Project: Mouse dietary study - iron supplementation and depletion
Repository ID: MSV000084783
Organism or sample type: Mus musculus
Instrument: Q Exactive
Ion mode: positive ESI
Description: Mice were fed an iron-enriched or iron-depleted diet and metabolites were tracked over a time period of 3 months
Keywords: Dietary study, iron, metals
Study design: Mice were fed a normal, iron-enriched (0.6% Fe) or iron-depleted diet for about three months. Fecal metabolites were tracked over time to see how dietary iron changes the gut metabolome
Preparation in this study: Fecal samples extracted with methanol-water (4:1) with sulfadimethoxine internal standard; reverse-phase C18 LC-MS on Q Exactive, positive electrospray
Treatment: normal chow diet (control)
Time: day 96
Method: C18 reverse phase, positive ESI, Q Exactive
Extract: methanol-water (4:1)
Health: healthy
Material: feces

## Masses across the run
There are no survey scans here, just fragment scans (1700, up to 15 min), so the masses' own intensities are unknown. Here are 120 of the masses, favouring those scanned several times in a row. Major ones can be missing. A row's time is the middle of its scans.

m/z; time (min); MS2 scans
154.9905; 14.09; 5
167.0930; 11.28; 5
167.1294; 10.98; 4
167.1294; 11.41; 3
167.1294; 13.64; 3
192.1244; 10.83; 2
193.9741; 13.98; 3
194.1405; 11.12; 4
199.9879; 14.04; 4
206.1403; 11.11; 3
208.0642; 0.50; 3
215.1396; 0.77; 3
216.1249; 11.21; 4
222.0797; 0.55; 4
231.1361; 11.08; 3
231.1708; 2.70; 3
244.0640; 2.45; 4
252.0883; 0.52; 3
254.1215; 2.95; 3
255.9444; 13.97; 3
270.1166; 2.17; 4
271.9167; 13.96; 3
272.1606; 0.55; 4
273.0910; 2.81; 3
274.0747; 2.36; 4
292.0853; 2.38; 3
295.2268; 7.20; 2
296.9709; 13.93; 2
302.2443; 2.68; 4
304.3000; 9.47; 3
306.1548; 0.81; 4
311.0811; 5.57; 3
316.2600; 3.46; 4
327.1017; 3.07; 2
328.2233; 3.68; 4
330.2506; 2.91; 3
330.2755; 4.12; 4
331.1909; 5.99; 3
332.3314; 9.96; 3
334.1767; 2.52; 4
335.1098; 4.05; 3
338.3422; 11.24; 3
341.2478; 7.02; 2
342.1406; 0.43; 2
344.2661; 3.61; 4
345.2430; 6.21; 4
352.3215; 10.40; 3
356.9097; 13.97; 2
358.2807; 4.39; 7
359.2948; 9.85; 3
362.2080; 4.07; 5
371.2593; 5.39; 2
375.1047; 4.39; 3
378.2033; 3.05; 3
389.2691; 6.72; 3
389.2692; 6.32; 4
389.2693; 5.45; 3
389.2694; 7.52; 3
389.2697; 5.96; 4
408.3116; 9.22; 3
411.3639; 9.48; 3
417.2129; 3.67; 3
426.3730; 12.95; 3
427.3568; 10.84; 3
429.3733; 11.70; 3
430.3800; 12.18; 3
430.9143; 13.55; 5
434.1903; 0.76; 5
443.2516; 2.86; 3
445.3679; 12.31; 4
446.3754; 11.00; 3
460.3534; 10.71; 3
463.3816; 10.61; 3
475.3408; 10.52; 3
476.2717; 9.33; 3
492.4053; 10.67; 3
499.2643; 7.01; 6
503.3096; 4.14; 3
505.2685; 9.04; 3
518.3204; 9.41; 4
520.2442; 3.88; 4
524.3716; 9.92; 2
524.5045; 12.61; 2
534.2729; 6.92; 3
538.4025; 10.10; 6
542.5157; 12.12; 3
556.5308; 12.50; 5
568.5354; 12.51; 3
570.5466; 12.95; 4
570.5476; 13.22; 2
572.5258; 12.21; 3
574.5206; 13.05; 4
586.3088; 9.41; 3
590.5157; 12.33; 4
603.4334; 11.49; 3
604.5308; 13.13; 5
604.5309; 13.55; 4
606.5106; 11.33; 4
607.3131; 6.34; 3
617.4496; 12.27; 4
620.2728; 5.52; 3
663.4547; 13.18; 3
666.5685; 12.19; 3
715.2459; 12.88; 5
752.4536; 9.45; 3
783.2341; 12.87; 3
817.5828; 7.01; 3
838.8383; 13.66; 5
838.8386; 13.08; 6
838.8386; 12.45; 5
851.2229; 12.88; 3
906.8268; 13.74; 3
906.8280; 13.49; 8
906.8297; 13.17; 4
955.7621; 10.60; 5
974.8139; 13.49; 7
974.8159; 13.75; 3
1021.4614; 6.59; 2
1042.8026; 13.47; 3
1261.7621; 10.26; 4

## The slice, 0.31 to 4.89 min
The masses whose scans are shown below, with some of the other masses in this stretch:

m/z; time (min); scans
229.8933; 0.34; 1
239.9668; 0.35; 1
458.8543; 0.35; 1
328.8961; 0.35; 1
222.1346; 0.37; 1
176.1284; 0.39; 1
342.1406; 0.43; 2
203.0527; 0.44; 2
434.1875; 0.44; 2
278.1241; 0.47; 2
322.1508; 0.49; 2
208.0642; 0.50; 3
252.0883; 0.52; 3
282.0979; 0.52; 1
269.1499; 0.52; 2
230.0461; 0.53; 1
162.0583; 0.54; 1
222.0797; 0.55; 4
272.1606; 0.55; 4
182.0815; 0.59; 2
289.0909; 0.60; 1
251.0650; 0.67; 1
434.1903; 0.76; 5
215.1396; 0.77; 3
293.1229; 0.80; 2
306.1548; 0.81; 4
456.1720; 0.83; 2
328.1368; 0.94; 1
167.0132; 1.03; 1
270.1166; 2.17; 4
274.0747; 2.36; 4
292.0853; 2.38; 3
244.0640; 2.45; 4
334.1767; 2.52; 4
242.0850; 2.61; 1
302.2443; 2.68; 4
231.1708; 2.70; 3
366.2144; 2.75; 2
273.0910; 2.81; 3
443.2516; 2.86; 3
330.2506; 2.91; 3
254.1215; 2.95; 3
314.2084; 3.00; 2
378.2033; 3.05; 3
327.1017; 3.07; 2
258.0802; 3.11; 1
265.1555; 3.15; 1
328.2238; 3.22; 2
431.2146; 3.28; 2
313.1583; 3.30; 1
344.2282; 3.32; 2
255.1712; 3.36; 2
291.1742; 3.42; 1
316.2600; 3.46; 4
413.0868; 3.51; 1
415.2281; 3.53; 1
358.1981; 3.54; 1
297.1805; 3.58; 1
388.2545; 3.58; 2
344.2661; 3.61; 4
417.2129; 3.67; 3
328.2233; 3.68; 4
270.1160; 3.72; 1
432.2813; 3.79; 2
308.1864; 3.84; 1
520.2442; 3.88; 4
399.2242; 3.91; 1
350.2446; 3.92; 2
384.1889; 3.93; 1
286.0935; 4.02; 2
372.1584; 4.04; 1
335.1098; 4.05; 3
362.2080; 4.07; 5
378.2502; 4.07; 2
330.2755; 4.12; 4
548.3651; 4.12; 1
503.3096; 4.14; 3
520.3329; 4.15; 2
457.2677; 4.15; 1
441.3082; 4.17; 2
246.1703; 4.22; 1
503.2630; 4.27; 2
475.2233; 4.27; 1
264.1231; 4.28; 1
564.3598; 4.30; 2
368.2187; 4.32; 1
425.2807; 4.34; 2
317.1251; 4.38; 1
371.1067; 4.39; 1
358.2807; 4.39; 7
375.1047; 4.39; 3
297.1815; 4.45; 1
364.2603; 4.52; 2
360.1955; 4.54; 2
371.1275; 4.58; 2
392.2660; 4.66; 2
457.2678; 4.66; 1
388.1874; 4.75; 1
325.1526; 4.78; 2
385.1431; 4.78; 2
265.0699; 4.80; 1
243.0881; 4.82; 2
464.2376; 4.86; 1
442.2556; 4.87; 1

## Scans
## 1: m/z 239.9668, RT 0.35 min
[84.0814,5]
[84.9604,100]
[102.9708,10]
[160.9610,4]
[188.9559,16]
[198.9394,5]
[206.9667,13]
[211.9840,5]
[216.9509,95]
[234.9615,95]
Likely inorganic or metal-containing ion. Confidence 0.80.

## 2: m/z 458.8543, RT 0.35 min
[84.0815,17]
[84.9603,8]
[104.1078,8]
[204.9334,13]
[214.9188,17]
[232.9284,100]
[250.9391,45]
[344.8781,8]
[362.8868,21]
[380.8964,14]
Likely inorganic or metal-containing ion. Confidence 0.80.

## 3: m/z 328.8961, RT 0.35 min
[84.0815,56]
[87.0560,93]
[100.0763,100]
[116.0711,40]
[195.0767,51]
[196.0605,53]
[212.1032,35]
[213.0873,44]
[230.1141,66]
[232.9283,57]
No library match. No confident formula. Low-mass fragments fit 116.0711 C5H10NO2+, 100.0763 C5H10NO+, 87.0560 C3H7N2O+, 84.0815 C5H10N+. Commonly read as 84.0815 (lysine or pipecolate immonium), though other structures fit.

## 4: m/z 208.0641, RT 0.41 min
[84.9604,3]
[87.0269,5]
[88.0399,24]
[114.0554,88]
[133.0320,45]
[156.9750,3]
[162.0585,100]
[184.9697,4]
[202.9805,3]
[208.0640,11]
Likely 2-(carboxymethylamino)-4-methylsulfanylbutanoic acid, CSCCC(NCC(=O)O)C(=O)O (C7H13NO4S, [M+H]+). Confidence 0.74. Class: Carboxylic acids and derivatives.
Structure candidates for C7H13NO4S [M+H]+, most likely first: 74% 2-(carboxymethylamino)-4-methylsulfanylbutanoic acid, CSCCC(NCC(=O)O)C(=O)O; 26% not listed
Peak formulas, by exact mass: 208.0640: C7H14NO4S+ precursor; 162.0585: C6H12NO2S+ loss of CH2O2; 133.0320: C5H9O2S+ (piece *C(CCSC)C(=O)O); 114.0554: C5H8NO2+ loss of C2H6O2S; 88.0399: C3H6NO2+ loss of C4H8O2S; 87.0269: C4H7S+ loss of C3H7NO4

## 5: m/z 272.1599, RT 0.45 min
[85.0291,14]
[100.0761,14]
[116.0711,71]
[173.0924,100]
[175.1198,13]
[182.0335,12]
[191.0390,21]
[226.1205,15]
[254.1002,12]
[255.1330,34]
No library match. No confident formula. Losses from the precursor: NH3 to 255.1330. Low-mass fragments fit 173.0924 C7H13N2O3+, 116.0711 C5H10NO2+, 100.0761 C5H10NO+, 85.0291 C4H5O2+.

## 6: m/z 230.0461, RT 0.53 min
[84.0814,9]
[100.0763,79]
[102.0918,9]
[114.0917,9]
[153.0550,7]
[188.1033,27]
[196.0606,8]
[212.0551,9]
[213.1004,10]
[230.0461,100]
Comes out with scan 4, and together they fit one molecule, C7H13NO4S, as [M+H]+ there and [M+Na]+ here. [M+Na]+ of C7H13NO4S; best candidate, uncertain: 2-(carboxymethylamino)-4-methylsulfanylbutanoic acid, CSCCC(NCC(=O)O)C(=O)O. Confidence 0.69. Class: Carboxylic acids and derivatives. This ion alone may not settle the call.
Peak formulas, by exact mass: 230.0461: C7H13NNaO4S+ precursor; 114.0917: C6H12NO+ loss of CHNaO3S; 102.0918: C5H12NO+ loss of C2HNaO3S; 100.0763: C5H10NO+ loss of C2H3NaO3S; 84.0814: C5H10N+ loss of C2H3NaO4S

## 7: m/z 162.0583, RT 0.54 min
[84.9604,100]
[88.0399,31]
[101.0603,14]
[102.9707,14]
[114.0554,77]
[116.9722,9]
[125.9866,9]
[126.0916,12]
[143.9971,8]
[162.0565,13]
Tentative composition C6H12NO2S+. Possibly formed in the source.

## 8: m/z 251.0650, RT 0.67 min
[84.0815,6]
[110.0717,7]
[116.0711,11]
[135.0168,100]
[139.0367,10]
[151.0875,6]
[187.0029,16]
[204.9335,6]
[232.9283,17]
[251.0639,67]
[M+Na]+ of C9H12N2O5; best candidate, uncertain: deoxyuridine, O=c1ccn(C2CC(O)C(CO)O2)c(=O)[nH]1. Confidence 0.50. Class: Pyrimidine nucleosides.
Structure candidates for C9H12N2O5 [M+Na]+, most likely first: 50% deoxyuridine, O=c1ccn(C2CC(O)C(CO)O2)c(=O)[nH]1; 50% not listed
Peak formulas, by exact mass: 251.0639: C9H12N2NaO5+ precursor; 139.0367: C5H8NaO3+ loss of C4H4N2O2; 135.0168: C4H4N2NaO2+ loss of C5H8O3; 116.0711: C5H10NO2+ loss of C4H2NNaO3; 84.0815: C5H10N+ loss of C4H2NNaO5

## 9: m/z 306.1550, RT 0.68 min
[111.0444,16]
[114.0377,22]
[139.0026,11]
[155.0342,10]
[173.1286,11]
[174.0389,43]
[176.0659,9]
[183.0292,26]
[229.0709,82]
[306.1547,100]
Tentative composition C13H24NO7+. Confidence 0.81.
Peak formulas, by exact mass: 306.1547: C13H24NO7+ precursor; 229.0709: C10H13O6+; 155.0342: C7H7O4+; 111.0444: C6H7O2+ loss of C7H17NO5

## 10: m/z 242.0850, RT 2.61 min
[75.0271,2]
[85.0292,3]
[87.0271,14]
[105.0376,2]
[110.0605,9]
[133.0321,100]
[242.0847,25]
Tentative composition C11H16NO3S+. Confidence 0.80.
Peak formulas, by exact mass: 242.0847: C11H16NO3S+ precursor; 133.0321: C5H9O2S+ loss of C6H7NO; 110.0605: C6H8NO+ loss of C5H8O2S; 87.0271: C4H7S+ loss of C7H9NO3

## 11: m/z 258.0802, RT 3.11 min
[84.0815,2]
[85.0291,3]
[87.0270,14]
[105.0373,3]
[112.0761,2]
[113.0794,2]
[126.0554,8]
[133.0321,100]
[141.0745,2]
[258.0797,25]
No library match. Candidate ion formulas, none certain: C11H16NO4S+ 0.66. The first would be C11H15NO4S as [M+H]+. Assuming C11H16NO4S+: fragment formulas: 133.0321 C5H9O2S+, 126.0554 C6H8NO2+, 87.0270 C4H7S+.

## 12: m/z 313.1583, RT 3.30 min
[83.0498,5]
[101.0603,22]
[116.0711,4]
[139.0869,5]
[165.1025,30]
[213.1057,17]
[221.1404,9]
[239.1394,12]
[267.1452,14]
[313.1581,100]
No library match. Candidate ion formulas, none certain: C15H25N2O3S+ 0.44. Low-mass fragments fit 139.0869 C7H11N2O+, 116.0711 C5H10NO2+, 101.0603 C5H9O2+, 83.0498 C5H7O+.

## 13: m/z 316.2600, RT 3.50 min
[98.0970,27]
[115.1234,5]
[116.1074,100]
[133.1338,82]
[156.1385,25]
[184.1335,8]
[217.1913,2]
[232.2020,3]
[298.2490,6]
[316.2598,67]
C16H34N3O3+ fits the precursor's mass; [M+H]+ of C16H33N3O3. Structure not assigned.
Peak formulas, by exact mass: 316.2598: C16H34N3O3+ precursor; 298.2490: C16H32N3O2+ loss of H2O; 184.1335: C10H18NO2+ loss of C6H16N2O; 156.1385: C9H18NO+ loss of C7H16N2O2; 133.1338: C6H17N2O+ loss of C10H17NO2; 116.1074: C6H14NO+; 115.1234: C6H15N2+; 98.0970: C6H12N+

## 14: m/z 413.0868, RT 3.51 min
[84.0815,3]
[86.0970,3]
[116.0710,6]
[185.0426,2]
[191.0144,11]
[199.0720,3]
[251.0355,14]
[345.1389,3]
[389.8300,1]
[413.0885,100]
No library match. Candidate ion formulas, none certain: C13H21N2O11S+ 0.72. The first would be C13H20N2O11S as [M+H]+. Assuming C13H21N2O11S+: assigned ions: 251.0355 C3H11N2O11+, 199.0720 C8H11N2O4+, 185.0426 C12H9S+, 116.0710 C5H10NO2+, 86.0970 C5H12N+, 84.0815 C5H10N+. Losses from the precursor: C6H10O5 to 251.0355.

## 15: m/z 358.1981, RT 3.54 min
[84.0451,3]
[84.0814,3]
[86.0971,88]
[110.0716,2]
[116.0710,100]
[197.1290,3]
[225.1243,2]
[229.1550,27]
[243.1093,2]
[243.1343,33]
Likely formula C16H27N3O6 ([M+H]+, ion C16H28N3O6+). Confidence 0.94. Class: Carboxylic acids and derivatives.
Structure candidates for C16H27N3O6 [M+H]+, most likely first: 12% CCC(C)C(NC(=O)C(CO)NC(C)=O)C(=O)N1CCCC1C(=O)O (in silico); 88% not listed
Peak formulas, by exact mass: 243.1343: C11H19N2O4+ loss of C5H9NO2; 229.1550: C11H21N2O3+ loss of C5H7NO3; 116.0710: C5H10NO2+; 86.0971: C5H12N+

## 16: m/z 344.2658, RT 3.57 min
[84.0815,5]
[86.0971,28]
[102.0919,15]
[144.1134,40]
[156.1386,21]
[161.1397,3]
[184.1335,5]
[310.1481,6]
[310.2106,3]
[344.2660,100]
Likely formula C16H33N5O3 ([M+H]+, ion C16H34N5O3+). Confidence 0.87. Class: Carboxylic acids and derivatives.
Structure candidates for C16H33N5O3 [M+H]+, most likely first: 12% CC(C)CC(=O)NC(C(=O)NC(CO)CCCNC(=N)N)C(C)C (in silico); 3% CCCC(=O)NC(CC(C)C)C(=O)NC(CO)CCCNC(=N)N (in silico); 3% CCCC(=O)NC(C(=O)NC(CO)CCCNC(=N)N)C(C)CC (in silico); 82% not listed
Peak formulas, by exact mass: 344.2660: C16H34N5O3+ precursor; 184.1335: C10H18NO2+ loss of C6H16N4O; 161.1397: C6H17N4O+ loss of C10H17NO2; 156.1386: C9H18NO+ loss of C7H16N4O2; 144.1134: C6H14N3O+; 102.0919: C5H12NO+; 86.0971: C5H12N+; 84.0815: C5H10N+

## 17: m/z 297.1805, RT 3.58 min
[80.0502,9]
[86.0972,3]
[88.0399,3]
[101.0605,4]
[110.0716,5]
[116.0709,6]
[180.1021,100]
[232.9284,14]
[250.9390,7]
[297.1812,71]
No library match. Candidate ion formulas, none certain: C15H25N2O4+ 0.86. The first would be C15H24N2O4 as [M+H]+. Assuming C15H25N2O4+: fragments: 180.1021 C10H14NO2+, 116.0709 C5H10NO2+, 101.0605 C5H9O2+, 80.0502 C5H6N+.

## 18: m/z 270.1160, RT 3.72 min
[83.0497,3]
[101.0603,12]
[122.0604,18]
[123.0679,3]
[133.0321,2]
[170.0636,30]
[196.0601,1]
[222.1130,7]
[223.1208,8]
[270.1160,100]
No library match. Candidate ion formulas, none certain: C13H20NO3S+ 0.88. The first would be C13H19NO3S as [M+H]+. Assuming C13H20NO3S+: fragments: 222.1130 C12H16NO3+, 170.0636 C8H12NOS+, 133.0321 C5H9O2S+, 122.0604 C7H8NO+, 101.0603 C5H9O2+, 83.0497 C5H7O+. Losses from the precursor: CH4S to 222.1130.

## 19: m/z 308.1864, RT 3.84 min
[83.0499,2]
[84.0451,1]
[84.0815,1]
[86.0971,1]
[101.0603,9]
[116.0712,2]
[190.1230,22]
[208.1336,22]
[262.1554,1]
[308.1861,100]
Tentative composition C17H26NO4+. Confidence 0.77.
Peak formulas, by exact mass: 308.1861: C17H26NO4+ precursor; 208.1336: C12H18NO2+ loss of C5H8O2; 190.1230: C12H16NO+ loss of C5H10O3; 116.0712: C5H10NO2+ loss of C12H16O2; 101.0603: C5H9O2+; 86.0971: C5H12N+; 84.0815: C5H10N+; 84.0451: C4H6NO+; 83.0499: C5H7O+

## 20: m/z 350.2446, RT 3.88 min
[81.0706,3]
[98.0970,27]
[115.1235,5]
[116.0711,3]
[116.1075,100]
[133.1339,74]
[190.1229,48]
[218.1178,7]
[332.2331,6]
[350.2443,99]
Likely formula C19H31N3O3 ([M+H]+, ion C19H32N3O3+). Confidence 0.94. Class: Carboxylic acids and derivatives.
Peak formulas, by exact mass: 350.2443: C19H32N3O3+ precursor; 332.2331: C19H30N3O2+ loss of H2O; 218.1178: C13H16NO2+ loss of C6H16N2O; 190.1229: C12H16NO+ loss of C7H16N2O2; 133.1339: C6H17N2O+; 116.1075: C6H14NO+; 115.1235: C6H15N2+; 98.0970: C6H12N+

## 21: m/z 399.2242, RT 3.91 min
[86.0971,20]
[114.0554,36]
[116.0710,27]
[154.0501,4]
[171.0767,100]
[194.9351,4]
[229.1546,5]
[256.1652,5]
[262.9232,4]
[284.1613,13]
Likely formula C18H30N4O6 ([M+H]+, ion C18H31N4O6+). Confidence 0.99. Class: Polypeptides.
Peak formulas, by exact mass: 284.1613: C13H22N3O4+ loss of C5H9NO2; 229.1546: C11H21N2O3+ loss of C7H10N2O3; 171.0767: C7H11N2O3+; 116.0710: C5H10NO2+; 114.0554: C5H8NO2+; 86.0971: C5H12N+

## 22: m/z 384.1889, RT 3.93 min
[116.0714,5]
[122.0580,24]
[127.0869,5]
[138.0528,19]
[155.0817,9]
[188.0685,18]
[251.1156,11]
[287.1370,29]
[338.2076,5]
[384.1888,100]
Likely formula C19H27N3O4 ([M+Na]+, ion C19H27N3NaO4+). Confidence 0.99. Class: Carboxylic acids and derivatives.
Structure candidates for C19H27N3O4 [M+Na]+, most likely first: 16% NCCCCC(=O)NC(Cc1ccccc1)C(=O)N1CCCC1C(=O)O (in silico); 8% Val-Phe-Pro, CC(C)C(N)C(=O)NC(Cc1ccccc1)C(=O)N1CCCC1C(=O)O; 76% not listed
Peak formulas, by exact mass: 384.1888: C19H27N3NaO4+ precursor; 287.1370: C14H20N2NaO3+ loss of C5H7NO; 251.1156: C14H16N2NaO+ loss of C5H11NO3; 188.0685: C9H11NNaO2+ loss of C10H16N2O2; 155.0817: C7H11N2O2+; 138.0528: C5H9NNaO2+; 127.0869: C6H11N2O+; 122.0580: C5H9NNaO+; 116.0714: C5H10NO2+

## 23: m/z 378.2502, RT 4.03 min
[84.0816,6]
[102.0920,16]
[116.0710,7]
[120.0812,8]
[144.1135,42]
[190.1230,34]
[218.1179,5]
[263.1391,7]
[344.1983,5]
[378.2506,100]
Likely formula C19H31N5O3 ([M+H]+, ion C19H32N5O3+). Confidence 0.96. Class: Carboxylic acids and derivatives.
Peak formulas, by exact mass: 378.2506: C19H32N5O3+ precursor; 263.1391: C14H19N2O3+ loss of C5H13N3; 218.1179: C13H16NO2+ loss of C6H16N4O; 190.1230: C12H16NO+ loss of C7H16N4O2; 144.1135: C6H14N3O+; 120.0812: C8H10N+; 116.0710: C5H10NO2+; 102.0920: C5H12NO+; 84.0816: C5H10N+

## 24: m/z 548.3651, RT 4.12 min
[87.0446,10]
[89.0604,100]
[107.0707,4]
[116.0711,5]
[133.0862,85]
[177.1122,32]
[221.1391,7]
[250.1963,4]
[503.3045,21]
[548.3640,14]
Likely formula C24H50O12 ([M+NH4]+, ion C24H54NO12+). Confidence 0.94. Class: Organooxygen compounds.
Structure candidates for C24H50O12 [M+NH4]+, most likely first: 13% CCOCCOCCOCCOCCOCCOCCOCCOCCOCCOCCOCCO (in silico); 87% not listed
Peak formulas, by exact mass: 548.3640: C24H54NO12+ precursor; 221.1391: C10H21O5+; 177.1122: C8H17O4+; 133.0862: C6H13O3+; 107.0707: C4H11O3+; 89.0604: C4H9O2+; 87.0446: C4H7O2+

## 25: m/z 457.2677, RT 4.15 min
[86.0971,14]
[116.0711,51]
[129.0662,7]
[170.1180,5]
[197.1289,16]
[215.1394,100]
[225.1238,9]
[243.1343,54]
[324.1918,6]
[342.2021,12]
Likely formula C21H36N4O7 ([M+H]+, ion C21H37N4O7+). Confidence 0.92. Class: Carboxylic acids and derivatives.
Structure candidates for C21H36N4O7 [M+H]+, most likely first: 8% CCC(C)C(NC(=O)C(N)CCC(=O)O)C(=O)NC(C(=O)N1CCCC1C(=O)O)C(C)C (in silico); 6% CC(C)CC(NC(=O)C(N)CCC(=O)O)C(=O)NC(C(=O)N1CCCC1C(=O)O)C(C)C (in silico); 86% not listed
Peak formulas, by exact mass: 342.2021: C16H28N3O5+ loss of C5H9NO2; 324.1918: C16H26N3O4+ loss of C5H11NO3; 243.1343: C11H19N2O4+; 225.1238: C11H17N2O3+; 215.1394: C10H19N2O3+; 197.1289: C10H17N2O2+; 170.1180: C9H16NO2+; 129.0662: C5H9N2O2+; 116.0711: C5H10NO2+; 86.0971: C5H12N+

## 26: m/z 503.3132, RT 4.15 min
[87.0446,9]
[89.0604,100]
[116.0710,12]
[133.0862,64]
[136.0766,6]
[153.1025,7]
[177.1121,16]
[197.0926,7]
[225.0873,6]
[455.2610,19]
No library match. No confident formula. Low-mass fragments fit 136.0766 C8H10NO+, 133.0862 C6H13O3+, 116.0710 C5H10NO2+, 89.0604 C4H9O2+, 87.0446 C4H7O2+. Commonly read as 133.0862 (polyethylene glycol unit), 89.0604 (polyethylene glycol unit), though other structures fit.

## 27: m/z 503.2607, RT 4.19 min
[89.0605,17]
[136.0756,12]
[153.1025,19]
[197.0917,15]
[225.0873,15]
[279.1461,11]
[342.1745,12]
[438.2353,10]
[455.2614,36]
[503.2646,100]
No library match. No confident formula. Low-mass fragments fit 153.1025 C8H13N2O+, 89.0605 C4H9O2+. Commonly read as 89.0605 (polyethylene glycol unit), though other structures fit.

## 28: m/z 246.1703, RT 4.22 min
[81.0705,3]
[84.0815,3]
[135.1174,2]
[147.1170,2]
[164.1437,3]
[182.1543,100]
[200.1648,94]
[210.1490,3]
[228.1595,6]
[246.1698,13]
The ion is C12H24NO4+. Confidence 1.00. Class: Carboxylic acids and derivatives.
Peak formulas, by exact mass: 246.1698: C12H24NO4+ precursor; 228.1595: C12H22NO3+ loss of H2O; 200.1648: C11H22NO2+ loss of CH2O2; 182.1543: C11H20NO+ loss of CH2O2 + H2O

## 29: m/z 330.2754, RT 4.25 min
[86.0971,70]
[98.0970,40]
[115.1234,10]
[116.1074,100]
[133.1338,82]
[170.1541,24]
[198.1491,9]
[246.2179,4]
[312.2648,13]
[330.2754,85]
Likely formula C17H35N3O3 ([M+H]+, ion C17H36N3O3+). Confidence 0.98. Class: Carboxylic acids and derivatives.
Peak formulas, by exact mass: 330.2754: C17H36N3O3+ precursor; 312.2648: C17H34N3O2+ loss of H2O; 246.2179: C12H28N3O2+ loss of C5H8O; 198.1491: C11H20NO2+ loss of C6H16N2O; 170.1541: C10H20NO+ loss of C7H16N2O2; 133.1338: C6H17N2O+ loss of C11H19NO2; 116.1074: C6H14NO+; 115.1234: C6H15N2+; 98.0970: C6H12N+; 86.0971: C5H12N+

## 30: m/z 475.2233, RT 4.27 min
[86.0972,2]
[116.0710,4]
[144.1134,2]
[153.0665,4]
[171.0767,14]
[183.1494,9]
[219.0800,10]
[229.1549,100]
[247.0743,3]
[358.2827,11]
Likely formula C20H34N4O7S ([M+H]+, ion C20H35N4O7S+). Confidence 0.97.
Structure candidates for C20H34N4O7S [M+H]+, most likely first: 12% CCC(C)C(NC(=O)C1CCCN1C(=O)C(CCSC)NC(=O)C(N)CC(=O)O)C(=O)O (in silico); 4% CSCCC(NC(=O)C(N)CC(=O)O)C(=O)N1CCCC1C(=O)NC(CC(C)C)C(=O)O (in silico); 84% not listed
Peak formulas, by exact mass: 229.1549: C11H21N2O3+; 219.0800: C8H15N2O3S+; 183.1494: C10H19N2O+; 171.0767: C7H11N2O3+

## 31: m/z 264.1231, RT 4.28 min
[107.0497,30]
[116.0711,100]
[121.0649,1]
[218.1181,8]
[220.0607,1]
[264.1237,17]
Likely formula C14H17NO4 ([M+H]+, ion C14H18NO4+). Confidence 1.00. Class: Carboxylic acids and derivatives.
Structure candidates for C14H17NO4 [M+H]+, most likely first: 21% O=C(O)C1CCCN1C(=O)CCc1ccc(O)cc1 (in silico); 79% not listed
Peak formulas, by exact mass: 264.1237: C14H18NO4+ precursor; 218.1181: C13H16NO2+ loss of CH2O2; 116.0711: C5H10NO2+ loss of C9H8O2; 107.0497: C7H7O+ loss of C7H11NO3

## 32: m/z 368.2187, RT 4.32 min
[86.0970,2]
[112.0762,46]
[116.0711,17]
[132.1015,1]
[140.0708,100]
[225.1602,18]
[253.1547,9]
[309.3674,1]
Likely formula C18H29N3O5 ([M+H]+, ion C18H30N3O5+). Confidence 1.00. Class: Polypeptides.
Structure candidates for C18H29N3O5 [M+H]+, most likely first: 16% CCC(C)C(NC(=O)C1CCCN1C(C)=O)C(=O)N1CCCC1C(=O)O (in silico); 9% CC(=O)N1CCCC1C(=O)NC(CC(C)C)C(=O)N1CCCC1C(=O)O (in silico); 75% not listed
Peak formulas, by exact mass: 253.1547: C13H21N2O3+ loss of C5H9NO2; 225.1602: C12H21N2O2+ loss of C6H9NO3; 140.0708: C7H10NO2+; 116.0711: C5H10NO2+; 112.0762: C6H10NO+

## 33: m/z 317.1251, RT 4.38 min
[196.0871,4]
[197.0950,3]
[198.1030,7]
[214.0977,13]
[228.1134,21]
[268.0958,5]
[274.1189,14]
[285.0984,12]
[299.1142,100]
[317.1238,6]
Likely formula C15H16N4O4 ([M+H]+, ion C15H17N4O4+). Confidence 0.97. Class: Pteridines and derivatives.
Peak formulas, by exact mass: 317.1238: C15H17N4O4+ precursor; 299.1142: C15H15N4O3+ loss of H2O; 285.0984: C14H13N4O3+ loss of CH4O; 274.1189: C14H16N3O3+ loss of HNCO; 228.1134: C13H14N3O+ loss of C2H3NO3; 214.0977: C12H12N3O+ loss of C3H5NO3; 198.1030: C12H12N3+ loss of C3H5NO4

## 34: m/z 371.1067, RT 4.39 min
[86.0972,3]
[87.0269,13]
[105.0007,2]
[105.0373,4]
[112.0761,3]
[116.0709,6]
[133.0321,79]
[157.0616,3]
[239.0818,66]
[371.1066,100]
The ion is best explained as C19H19N2O4S+.
Peak formulas, by exact mass: 371.1066: C19H19N2O4S+ precursor; 239.0818: C14H11N2O2+ loss of C5H8O2S; 133.0321: C5H9O2S+; 116.0709: C5H10NO2+; 105.0373: C4H9OS+; 87.0269: C4H7S+

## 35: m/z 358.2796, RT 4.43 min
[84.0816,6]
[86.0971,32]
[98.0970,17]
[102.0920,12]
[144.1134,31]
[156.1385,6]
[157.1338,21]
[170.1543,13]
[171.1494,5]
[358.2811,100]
Likely formula C17H35N5O3 ([M+H]+, ion C17H36N5O3+). Confidence 0.90. Class: Carboxylic acids and derivatives.
Structure candidates for C17H35N5O3 [M+H]+, most likely first: 13% CC(C)CC(=O)NC(CC(C)C)C(=O)NC(CO)CCCNC(=N)N (in silico); 3% CCC(C)C(NC(=O)CC(C)C)C(=O)NC(CO)CCCNC(=N)N (in silico); 84% not listed
Peak formulas, by exact mass: 358.2811: C17H36N5O3+ precursor; 171.1494: C9H19N2O+ loss of C8H17N3O2; 170.1543: C10H20NO+ loss of C7H16N4O2; 157.1338: C8H17N2O+; 156.1385: C9H18NO+; 144.1134: C6H14N3O+; 102.0920: C5H12NO+; 98.0970: C6H12N+; 86.0971: C5H12N+; 84.0816: C5H10N+

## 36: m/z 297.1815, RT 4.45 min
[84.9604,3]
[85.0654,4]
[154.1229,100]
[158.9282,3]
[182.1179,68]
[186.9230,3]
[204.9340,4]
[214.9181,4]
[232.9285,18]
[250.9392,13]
Likely formula C15H24N2O4 ([M+H]+, ion C15H25N2O4+). Confidence 0.97.
Peak formulas, by exact mass: 182.1179: C10H16NO2+ loss of C5H9NO2; 154.1229: C9H16NO+ loss of C6H9NO3; 85.0654: C5H9O+

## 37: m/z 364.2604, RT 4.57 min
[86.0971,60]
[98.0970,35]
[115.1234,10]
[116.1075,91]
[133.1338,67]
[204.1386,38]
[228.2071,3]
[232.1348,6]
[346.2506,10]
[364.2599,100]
Likely formula C20H33N3O3 ([M+H]+, ion C20H34N3O3+). Confidence 0.90.
Peak formulas, by exact mass: 364.2599: C20H34N3O3+ precursor; 346.2506: C20H32N3O2+ loss of H2O; 232.1348: C14H18NO2+ loss of C6H16N2O; 204.1386: C13H18NO+ loss of C7H16N2O2; 133.1338: C6H17N2O+; 116.1075: C6H14NO+; 115.1234: C6H15N2+; 98.0970: C6H12N+; 86.0971: C5H12N+

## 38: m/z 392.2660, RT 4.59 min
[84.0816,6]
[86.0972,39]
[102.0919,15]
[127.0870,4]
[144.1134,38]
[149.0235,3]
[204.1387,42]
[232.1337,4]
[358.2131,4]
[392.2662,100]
Likely formula C20H33N5O3 ([M+H]+, ion C20H34N5O3+). Confidence 0.98. Class: Carboxylic acids and derivatives.
Peak formulas, by exact mass: 392.2662: C20H34N5O3+ precursor; 232.1337: C14H18NO2+ loss of C6H16N4O; 204.1387: C13H18NO+ loss of C7H16N4O2; 149.0235: C8H5O3+; 144.1134: C6H14N3O+; 127.0870: C6H11N2O+; 102.0919: C5H12NO+; 86.0972: C5H12N+; 84.0816: C5H10N+

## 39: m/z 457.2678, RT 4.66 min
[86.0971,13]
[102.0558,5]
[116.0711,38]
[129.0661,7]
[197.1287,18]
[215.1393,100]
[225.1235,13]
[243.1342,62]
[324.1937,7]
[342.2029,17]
Likely formula C21H36N4O7 ([M+H]+, ion C21H37N4O7+). Confidence 0.92. Class: Carboxylic acids and derivatives.
Structure candidates for C21H36N4O7 [M+H]+, most likely first: 8% CCC(C)C(NC(=O)C(N)CCC(=O)O)C(=O)NC(C(=O)N1CCCC1C(=O)O)C(C)C (in silico); 6% CC(C)CC(NC(=O)C(N)CCC(=O)O)C(=O)NC(C(=O)N1CCCC1C(=O)O)C(C)C (in silico); 86% not listed
Peak formulas, by exact mass: 342.2029: C16H28N3O5+ loss of C5H9NO2; 324.1937: C16H26N3O4+ loss of C5H11NO3; 243.1342: C11H19N2O4+; 225.1235: C11H17N2O3+; 215.1393: C10H19N2O3+; 197.1287: C10H17N2O2+; 129.0661: C5H9N2O2+; 116.0711: C5H10NO2+; 102.0558: C4H8NO2+; 86.0971: C5H12N+

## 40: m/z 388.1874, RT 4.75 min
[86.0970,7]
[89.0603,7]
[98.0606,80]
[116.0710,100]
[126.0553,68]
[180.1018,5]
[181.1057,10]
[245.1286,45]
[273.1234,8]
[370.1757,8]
Likely formula C20H25N3O5 ([M+H]+, ion C20H26N3O5+). Confidence 0.98. Class: Carboxylic acids and derivatives.
Structure candidates for C20H25N3O5 [M+H]+, most likely first: 20% O=CN1CCCC1C(=O)NC(Cc1ccccc1)C(=O)N1CCCC1C(=O)O (in silico); 80% not listed
Peak formulas, by exact mass: 370.1757: C20H24N3O4+ loss of H2O; 273.1234: C15H17N2O3+ loss of C5H9NO2; 245.1286: C14H17N2O2+ loss of C6H9NO3; 180.1018: C10H14NO2+; 126.0553: C6H8NO2+; 116.0710: C5H10NO2+; 98.0606: C5H8NO+; 86.0970: C5H12N+

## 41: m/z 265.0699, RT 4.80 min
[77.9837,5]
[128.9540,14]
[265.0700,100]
The ion is C12H10N4NaO2+. This ion alone may not settle the call.

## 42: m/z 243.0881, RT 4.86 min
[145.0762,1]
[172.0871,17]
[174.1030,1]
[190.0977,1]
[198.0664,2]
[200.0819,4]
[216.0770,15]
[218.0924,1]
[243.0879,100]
[M+H]+ of lumichrome (C12H10N4O2); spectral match. Cc1cc2nc3nc(O)nc(O)c3nc2cc1C. (Organoheterocyclic compounds > Pteridines and derivatives).
Peak formulas, by exact mass: 243.0879: C12H11N4O2+ precursor; 216.0770: C11H10N3O2+ loss of HCN; 200.0819: C11H10N3O+ loss of HNCO; 198.0664: C11H8N3O+ loss of CH3NO; 172.0871: C10H10N3+ loss of C2HNO2

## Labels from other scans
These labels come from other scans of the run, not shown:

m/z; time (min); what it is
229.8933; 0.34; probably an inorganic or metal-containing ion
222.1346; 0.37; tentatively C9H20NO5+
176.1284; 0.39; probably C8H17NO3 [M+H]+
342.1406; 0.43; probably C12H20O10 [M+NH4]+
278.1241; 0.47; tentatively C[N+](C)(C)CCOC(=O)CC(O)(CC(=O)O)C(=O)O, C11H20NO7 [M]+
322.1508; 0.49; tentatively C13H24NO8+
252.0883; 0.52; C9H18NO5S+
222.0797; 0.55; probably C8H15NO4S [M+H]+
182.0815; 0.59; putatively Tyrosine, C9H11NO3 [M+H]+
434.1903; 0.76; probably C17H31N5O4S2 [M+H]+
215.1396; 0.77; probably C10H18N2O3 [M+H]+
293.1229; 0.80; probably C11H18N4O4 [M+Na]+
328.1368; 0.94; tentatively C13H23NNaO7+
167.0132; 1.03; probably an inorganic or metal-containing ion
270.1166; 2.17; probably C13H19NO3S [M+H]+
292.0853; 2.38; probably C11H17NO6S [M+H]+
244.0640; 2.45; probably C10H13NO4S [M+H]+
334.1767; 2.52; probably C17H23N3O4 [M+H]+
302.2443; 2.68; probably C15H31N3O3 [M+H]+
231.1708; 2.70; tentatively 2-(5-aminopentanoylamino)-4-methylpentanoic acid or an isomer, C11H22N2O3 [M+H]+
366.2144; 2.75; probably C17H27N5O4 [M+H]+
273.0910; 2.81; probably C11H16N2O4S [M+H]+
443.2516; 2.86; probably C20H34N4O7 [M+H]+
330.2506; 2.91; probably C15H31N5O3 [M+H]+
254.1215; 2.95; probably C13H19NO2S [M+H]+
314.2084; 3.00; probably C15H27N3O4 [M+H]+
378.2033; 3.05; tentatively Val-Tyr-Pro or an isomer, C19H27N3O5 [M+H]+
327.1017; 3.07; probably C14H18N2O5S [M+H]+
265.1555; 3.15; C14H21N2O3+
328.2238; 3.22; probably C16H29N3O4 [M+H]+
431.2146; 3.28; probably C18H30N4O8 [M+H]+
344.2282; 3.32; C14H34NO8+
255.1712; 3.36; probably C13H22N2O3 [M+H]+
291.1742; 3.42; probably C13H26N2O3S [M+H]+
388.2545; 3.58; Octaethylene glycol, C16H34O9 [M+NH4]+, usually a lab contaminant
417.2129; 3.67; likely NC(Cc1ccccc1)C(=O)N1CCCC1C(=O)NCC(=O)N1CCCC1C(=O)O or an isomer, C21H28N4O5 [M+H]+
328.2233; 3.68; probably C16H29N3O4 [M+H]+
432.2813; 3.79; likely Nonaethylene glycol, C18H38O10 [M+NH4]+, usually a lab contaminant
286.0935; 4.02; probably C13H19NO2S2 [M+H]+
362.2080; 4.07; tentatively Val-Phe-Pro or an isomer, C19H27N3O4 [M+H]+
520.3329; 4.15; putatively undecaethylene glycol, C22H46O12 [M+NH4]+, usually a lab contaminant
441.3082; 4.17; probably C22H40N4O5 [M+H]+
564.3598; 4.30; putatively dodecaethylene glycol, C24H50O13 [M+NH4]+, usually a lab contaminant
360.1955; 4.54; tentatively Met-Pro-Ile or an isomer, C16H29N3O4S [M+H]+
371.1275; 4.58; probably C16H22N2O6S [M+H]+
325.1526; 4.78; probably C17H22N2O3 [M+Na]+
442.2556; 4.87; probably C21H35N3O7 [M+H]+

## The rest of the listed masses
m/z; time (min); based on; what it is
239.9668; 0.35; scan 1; probably an inorganic or metal-containing ion
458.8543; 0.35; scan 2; probably an inorganic or metal-containing ion
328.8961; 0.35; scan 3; unlabelled
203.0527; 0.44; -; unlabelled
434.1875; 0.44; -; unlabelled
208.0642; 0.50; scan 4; likely 2-(carboxymethylamino)-4-methylsulfanylbutanoic acid, C7H13NO4S [M+H]+
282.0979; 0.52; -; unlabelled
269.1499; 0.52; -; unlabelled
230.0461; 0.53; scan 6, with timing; probably [M+Na]+ of the molecule that gives 208.0642 (C7H13NO4S)
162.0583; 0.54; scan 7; tentatively C6H12NO2S+
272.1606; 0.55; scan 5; unlabelled
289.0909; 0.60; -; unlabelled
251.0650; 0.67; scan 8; tentatively deoxyuridine, C9H12N2O5 [M+Na]+
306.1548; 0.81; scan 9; tentatively C13H24NO7+
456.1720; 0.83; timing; probably [M+Na]+ of the molecule that gives 434.1903 (C17H31N5O4S2)
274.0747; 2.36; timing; probably [M+H-H2O]+ of the molecule that gives 292.0853 (C11H17NO6S)
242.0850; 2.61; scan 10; tentatively C11H16NO3S+
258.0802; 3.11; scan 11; unlabelled
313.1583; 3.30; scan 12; unlabelled
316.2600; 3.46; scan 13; probably C16H33N3O3 [M+H]+
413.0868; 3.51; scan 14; unlabelled
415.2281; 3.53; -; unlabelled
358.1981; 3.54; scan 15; probably C16H27N3O6 [M+H]+
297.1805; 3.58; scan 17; unlabelled
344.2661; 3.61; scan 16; probably C16H33N5O3 [M+H]+
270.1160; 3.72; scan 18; unlabelled
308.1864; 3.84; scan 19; tentatively C17H26NO4+
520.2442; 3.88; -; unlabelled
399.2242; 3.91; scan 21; probably C18H30N4O6 [M+H]+
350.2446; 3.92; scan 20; probably C19H31N3O3 [M+H]+
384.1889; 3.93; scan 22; probably C19H27N3O4 [M+Na]+
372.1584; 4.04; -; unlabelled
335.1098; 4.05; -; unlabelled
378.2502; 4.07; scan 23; probably C19H31N5O3 [M+H]+
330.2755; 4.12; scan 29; probably C17H35N3O3 [M+H]+
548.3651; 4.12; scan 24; probably C24H50O12 [M+NH4]+
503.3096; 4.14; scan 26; unlabelled
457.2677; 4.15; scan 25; probably C21H36N4O7 [M+H]+
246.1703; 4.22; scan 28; C12H24NO4+
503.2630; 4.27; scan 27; unlabelled
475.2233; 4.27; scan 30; probably C20H34N4O7S [M+H]+
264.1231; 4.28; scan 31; probably C14H17NO4 [M+H]+
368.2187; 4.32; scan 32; probably C18H29N3O5 [M+H]+
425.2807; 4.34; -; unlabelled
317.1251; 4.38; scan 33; probably C15H16N4O4 [M+H]+
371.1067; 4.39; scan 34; C19H19N2O4S+
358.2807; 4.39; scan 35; probably C17H35N5O3 [M+H]+
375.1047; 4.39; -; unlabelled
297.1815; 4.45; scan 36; probably C15H24N2O4 [M+H]+
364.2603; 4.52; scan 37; probably C20H33N3O3 [M+H]+
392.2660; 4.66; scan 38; probably C20H33N5O3 [M+H]+
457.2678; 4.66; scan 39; probably C21H36N4O7 [M+H]+
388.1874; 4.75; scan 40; probably C20H25N3O5 [M+H]+
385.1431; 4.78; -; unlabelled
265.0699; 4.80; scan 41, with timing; probably [M+Na]+ of the molecule that gives 243.0881 (putatively lumichrome)
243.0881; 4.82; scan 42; putatively lumichrome, C12H10N4O2 [M+H]+
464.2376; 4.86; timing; probably [M+Na]+ of the molecule that gives 442.2556 (C21H35N3O7)

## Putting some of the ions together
- At 0.50 min, 2 masses probably come from one molecule, likely 2-(carboxymethylamino)-4-methylsulfanylbutanoic acid (C7H13NO4S): 208.0642 [M+H]+ and 230.0461 [M+Na]+.
- At 0.76 min, 2 masses probably come from one molecule, C17H31N5O4S2: 434.1903 [M+H]+ and 456.1720 [M+Na]+.
- At 2.38 min, 2 masses probably come from one molecule, C11H17NO6S: 292.0853 [M+H]+ and 274.0747 [M+H-H2O]+.
- At 4.82 min, 2 masses probably come from one molecule, putatively lumichrome (C12H10N4O2): 243.0881 [M+H]+ and 265.0699 [M+Na]+.
- At 4.87 min, 2 masses probably come from one molecule, C21H35N3O7: 442.2556 [M+H]+ and 464.2376 [M+Na]+.